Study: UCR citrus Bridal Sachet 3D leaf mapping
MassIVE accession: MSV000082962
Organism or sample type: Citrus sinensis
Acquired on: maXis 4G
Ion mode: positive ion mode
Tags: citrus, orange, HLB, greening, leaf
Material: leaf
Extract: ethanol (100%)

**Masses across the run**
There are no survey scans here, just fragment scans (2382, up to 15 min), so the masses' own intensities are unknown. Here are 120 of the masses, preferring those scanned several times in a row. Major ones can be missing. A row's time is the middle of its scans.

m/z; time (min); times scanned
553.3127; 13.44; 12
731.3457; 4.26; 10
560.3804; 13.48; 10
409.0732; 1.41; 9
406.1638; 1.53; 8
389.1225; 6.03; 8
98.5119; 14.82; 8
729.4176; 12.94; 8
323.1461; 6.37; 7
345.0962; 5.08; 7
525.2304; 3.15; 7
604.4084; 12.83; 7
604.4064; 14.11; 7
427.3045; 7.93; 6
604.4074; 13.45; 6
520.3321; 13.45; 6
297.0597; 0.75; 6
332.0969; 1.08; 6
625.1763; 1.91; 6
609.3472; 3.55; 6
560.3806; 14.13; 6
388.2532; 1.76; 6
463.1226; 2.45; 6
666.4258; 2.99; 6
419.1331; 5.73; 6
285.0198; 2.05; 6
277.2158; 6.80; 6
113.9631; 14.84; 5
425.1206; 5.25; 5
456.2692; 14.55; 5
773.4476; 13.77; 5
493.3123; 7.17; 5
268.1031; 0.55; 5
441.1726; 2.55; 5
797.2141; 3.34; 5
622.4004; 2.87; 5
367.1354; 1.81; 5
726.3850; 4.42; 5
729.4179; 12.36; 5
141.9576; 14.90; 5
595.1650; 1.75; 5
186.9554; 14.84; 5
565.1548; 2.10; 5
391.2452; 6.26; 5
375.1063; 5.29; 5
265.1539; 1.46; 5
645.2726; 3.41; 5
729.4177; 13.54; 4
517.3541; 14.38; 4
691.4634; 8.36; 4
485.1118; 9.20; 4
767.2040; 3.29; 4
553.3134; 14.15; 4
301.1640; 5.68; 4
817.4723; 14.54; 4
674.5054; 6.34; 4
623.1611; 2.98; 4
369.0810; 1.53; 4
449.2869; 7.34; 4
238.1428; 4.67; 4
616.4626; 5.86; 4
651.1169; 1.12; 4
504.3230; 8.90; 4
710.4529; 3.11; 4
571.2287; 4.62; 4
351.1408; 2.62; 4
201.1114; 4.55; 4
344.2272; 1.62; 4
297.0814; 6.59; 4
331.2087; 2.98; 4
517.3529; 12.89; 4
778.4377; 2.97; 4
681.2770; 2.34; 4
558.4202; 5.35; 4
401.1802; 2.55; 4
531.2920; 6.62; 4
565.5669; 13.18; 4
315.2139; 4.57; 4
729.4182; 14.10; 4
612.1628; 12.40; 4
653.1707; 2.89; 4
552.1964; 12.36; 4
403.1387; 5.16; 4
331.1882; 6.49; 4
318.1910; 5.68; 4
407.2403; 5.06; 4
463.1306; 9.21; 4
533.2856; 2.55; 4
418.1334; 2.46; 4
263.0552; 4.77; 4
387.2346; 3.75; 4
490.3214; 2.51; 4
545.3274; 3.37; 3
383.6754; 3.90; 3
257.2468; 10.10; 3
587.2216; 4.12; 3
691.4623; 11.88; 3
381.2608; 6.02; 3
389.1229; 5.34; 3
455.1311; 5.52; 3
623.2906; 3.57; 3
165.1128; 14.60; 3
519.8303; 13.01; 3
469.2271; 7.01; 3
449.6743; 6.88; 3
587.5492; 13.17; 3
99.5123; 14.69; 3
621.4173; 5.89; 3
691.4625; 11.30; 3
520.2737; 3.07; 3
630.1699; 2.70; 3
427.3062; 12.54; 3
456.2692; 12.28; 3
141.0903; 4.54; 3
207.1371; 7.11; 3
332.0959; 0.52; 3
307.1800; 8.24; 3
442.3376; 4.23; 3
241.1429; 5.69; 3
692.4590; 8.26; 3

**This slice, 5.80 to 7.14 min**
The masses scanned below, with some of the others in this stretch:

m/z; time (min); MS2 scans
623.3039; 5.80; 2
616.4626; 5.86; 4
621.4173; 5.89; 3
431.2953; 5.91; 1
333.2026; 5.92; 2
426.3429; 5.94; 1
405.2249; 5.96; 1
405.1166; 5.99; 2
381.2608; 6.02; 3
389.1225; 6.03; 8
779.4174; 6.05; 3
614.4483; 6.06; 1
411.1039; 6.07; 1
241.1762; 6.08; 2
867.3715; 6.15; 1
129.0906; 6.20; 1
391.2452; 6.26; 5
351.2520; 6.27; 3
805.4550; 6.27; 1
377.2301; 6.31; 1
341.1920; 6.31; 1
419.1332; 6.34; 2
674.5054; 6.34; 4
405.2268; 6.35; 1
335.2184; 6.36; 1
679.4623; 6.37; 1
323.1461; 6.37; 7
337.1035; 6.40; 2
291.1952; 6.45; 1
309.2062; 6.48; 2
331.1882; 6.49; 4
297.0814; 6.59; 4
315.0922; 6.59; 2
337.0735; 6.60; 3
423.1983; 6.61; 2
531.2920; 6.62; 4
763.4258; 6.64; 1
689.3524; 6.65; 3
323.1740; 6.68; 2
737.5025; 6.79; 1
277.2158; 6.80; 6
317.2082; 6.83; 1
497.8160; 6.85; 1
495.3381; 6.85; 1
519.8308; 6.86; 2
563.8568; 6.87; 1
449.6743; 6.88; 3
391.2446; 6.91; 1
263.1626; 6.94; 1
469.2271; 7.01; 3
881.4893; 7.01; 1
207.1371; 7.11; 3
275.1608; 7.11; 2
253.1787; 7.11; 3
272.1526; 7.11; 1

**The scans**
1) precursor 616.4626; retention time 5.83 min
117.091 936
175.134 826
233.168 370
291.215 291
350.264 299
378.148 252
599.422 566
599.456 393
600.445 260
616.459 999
Best ion formula, uncertain: C30H66NO11+. This scan alone may not settle the call.

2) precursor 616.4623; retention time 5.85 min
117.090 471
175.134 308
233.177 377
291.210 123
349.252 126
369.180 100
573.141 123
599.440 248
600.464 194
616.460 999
Best ion formula, uncertain: C30H66NO11+.

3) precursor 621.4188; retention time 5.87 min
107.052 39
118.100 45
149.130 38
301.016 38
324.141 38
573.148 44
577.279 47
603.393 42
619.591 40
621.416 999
Best ion formula, uncertain: C30H62NaO11+. Another ion of the same compound would help confirm this.

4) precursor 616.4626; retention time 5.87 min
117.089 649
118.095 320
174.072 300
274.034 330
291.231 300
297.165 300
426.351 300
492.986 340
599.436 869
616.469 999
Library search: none. No confident formula. Mass differences fit NH3 to 599.436.

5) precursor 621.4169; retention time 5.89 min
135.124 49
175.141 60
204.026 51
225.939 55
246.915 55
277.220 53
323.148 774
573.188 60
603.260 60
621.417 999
Best ion formula, uncertain: C30H62NaO11+. Another ion of the same compound would help confirm this.

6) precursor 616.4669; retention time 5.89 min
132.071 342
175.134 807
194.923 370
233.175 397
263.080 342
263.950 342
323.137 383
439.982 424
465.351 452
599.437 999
Best ion formula, uncertain: C30H66NO11+. This scan alone may not settle the call. Much of the strong signal is not assigned to this ion.

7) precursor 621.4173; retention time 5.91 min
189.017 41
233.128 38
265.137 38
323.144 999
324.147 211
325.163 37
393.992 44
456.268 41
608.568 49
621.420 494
[M+Na]+ of C30H62O11; best candidate, uncertain: PPG (10), CC(O)COC(C)COC(C)COC(C)COC(C)COC(C)COC(C)COC(C)COC(C)COC(C)CO. Another ion of the same compound would help confirm this.

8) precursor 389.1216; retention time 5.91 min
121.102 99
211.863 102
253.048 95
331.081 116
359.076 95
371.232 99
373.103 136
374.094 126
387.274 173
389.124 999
Ion formula C20H21O8+; adduct and structure open. This scan alone may not settle the call.

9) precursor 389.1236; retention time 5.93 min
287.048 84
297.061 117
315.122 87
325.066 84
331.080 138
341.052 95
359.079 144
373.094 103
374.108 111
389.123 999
Best ion formula, uncertain: C20H21O8+.

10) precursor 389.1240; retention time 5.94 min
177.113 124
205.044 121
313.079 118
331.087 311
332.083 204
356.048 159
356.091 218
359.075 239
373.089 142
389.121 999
Ion formula C20H21O8+; adduct and structure open. This scan alone may not settle the call.

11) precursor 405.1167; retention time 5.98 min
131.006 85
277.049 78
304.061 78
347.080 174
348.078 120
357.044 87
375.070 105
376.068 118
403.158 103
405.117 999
Ion formula C20H21O9+; adduct and structure open. This scan alone may not settle the call.

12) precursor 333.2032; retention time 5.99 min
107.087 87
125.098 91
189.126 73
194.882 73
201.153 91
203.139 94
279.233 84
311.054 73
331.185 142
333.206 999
Best ion formula, uncertain: C20H29O4+. This scan alone may not settle the call.

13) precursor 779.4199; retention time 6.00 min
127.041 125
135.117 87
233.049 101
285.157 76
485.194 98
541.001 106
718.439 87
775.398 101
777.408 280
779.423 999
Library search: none. No confident formula. Fragments with one fitting formula: 135.117 C10H15+.

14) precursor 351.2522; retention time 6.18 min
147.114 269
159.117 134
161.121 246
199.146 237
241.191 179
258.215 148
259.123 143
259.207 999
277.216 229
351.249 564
Best ion formula, uncertain: C21H35O4+. Much of the strong signal is not assigned to this ion.

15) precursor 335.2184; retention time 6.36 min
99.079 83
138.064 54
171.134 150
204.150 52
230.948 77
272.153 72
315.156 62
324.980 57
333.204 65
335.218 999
Best ion formula, uncertain: C18H32NaO4+. This scan alone may not settle the call.

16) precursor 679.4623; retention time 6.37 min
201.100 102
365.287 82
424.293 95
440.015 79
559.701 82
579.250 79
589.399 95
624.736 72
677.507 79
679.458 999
Best ion formula, uncertain: C33H68NaO12+. Another ion of the same compound would help confirm this.

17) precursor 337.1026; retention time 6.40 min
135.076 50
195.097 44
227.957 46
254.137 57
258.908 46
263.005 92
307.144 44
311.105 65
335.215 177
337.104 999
Best ion formula, uncertain: C18H18NaO5+. Another ion of the same compound would help confirm this.

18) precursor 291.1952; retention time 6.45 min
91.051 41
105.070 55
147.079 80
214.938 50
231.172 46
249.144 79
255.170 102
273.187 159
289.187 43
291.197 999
Likely formula C18H26O3 ([M+H]+, ion C18H27O3+).

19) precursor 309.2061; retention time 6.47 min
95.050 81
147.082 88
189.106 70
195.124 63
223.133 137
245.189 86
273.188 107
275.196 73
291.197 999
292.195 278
Best ion formula, uncertain: C18H29O4+.
Peaks: 95.050 C6H7O+; 223.133 C13H19O3+ (C5H10O lost); 245.189 C17H25O+ (CH2O2 + H2O lost); 291.197 C18H27O3+ (H2O lost)

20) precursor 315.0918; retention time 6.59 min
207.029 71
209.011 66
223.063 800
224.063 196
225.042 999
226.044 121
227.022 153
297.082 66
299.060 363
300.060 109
Reads as siloxane background ion.

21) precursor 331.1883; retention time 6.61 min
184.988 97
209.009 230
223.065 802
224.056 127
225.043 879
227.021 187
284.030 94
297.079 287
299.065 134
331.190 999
Ion formula C18H28NaO4+; adduct and structure open. Another ion of the same compound would help confirm this. Much of the strong signal is not assigned to this ion.

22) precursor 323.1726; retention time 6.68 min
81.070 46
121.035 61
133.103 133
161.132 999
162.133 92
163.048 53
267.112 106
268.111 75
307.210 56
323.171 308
Likely formula C20H22N2O2 ([M+H]+, ion C20H23N2O2+). This scan alone may not settle the call.
Peaks: 81.070 C6H9+; 161.132 C12H17+; 267.112 C16H15N2O2+ (C4H8 lost); 323.171 C20H23N2O2+ precursor

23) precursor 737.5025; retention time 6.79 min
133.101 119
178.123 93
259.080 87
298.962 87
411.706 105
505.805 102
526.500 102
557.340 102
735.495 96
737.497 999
Best ion formula, uncertain: C36H74NaO13+. Another ion of the same compound would help confirm this.

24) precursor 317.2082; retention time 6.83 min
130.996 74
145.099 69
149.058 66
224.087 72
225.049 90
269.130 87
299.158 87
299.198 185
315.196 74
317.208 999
Best ion formula, uncertain: C20H29O3+. This scan alone may not settle the call.

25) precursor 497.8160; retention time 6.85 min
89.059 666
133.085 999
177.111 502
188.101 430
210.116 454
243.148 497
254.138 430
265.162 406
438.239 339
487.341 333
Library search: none. No confident formula. Fragments with one fitting formula: 89.059 C4H9O2+.

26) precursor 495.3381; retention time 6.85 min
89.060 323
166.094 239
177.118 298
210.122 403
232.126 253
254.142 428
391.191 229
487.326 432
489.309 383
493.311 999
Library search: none. No confident formula. Fragments with one fitting formula: 89.060 C4H9O2+.

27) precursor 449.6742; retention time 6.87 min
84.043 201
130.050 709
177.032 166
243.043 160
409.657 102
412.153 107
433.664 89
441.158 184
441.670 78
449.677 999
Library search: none. No confident formula.

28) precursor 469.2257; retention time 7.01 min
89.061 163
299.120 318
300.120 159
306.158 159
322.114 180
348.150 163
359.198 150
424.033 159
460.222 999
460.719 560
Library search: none. No confident formula. Fragments with one fitting formula: 89.061 C4H9O2+.

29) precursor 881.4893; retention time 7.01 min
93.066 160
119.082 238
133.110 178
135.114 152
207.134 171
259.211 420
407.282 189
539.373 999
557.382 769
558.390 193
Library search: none. No confident formula. Mass differences fit C12H20O10 to 557.382.

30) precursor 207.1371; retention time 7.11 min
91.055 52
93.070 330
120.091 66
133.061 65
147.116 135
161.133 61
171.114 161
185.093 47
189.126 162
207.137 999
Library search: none. No confident formula. Mass differences fit H2O to 189.126, 2 H2O to 171.114, C2H4O2 to 147.116. Fragments with one fitting formula: 93.070 C7H9+.

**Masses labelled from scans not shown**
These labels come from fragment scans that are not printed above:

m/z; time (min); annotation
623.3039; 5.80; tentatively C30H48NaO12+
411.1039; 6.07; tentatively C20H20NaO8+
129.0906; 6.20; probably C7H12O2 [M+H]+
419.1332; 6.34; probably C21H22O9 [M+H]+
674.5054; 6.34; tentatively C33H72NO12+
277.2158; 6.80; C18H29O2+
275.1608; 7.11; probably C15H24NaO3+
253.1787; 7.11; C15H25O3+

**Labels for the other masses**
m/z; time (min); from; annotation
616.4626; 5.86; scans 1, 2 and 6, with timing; probably [M+NH4]+ of the molecule that gives 621.4173 (tentatively PPG (10)), usually a lab contaminant
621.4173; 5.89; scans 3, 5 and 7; tentatively PPG (10), C30H62O11 [M+Na]+, usually a lab contaminant
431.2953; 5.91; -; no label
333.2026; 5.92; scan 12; tentatively C20H29O4+
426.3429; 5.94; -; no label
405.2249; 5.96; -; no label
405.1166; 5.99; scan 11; probably C20H21O9+
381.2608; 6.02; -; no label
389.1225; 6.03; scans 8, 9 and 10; probably C20H21O8+
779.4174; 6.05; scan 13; no label
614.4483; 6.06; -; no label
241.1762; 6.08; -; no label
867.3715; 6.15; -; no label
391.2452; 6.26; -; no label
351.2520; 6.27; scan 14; tentatively C21H35O4+ (the spectrum may be mixed)
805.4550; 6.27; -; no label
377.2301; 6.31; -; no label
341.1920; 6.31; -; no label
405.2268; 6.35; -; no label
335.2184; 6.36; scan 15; tentatively C18H32NaO4+
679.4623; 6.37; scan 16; tentatively C33H68NaO12+
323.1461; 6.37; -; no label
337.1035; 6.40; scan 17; tentatively C18H18NaO5+
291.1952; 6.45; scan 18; probably C18H26O3 [M+H]+
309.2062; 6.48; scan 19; tentatively C18H29O4+
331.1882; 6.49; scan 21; probably C18H28NaO4+ (the spectrum may be mixed)
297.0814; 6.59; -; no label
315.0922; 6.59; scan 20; probably a siloxane background ion
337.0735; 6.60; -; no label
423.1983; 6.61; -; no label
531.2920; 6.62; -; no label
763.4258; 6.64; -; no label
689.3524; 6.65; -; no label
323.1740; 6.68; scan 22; probably C20H22N2O2 [M+H]+
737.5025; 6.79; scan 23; tentatively C36H74NaO13+
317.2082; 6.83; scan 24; tentatively C20H29O3+
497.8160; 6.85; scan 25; no label
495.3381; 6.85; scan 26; no label
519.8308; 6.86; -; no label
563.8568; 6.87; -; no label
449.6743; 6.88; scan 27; no label
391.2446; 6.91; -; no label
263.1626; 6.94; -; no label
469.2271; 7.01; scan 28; no label
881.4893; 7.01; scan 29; no label
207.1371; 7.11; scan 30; no label
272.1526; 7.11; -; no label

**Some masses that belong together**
- At 5.89 min, 2 masses probably come from one molecule, tentatively PPG (10) (C30H62O11), usually a lab contaminant: 621.4173 [M+Na]+ and 616.4626 [M+NH4]+.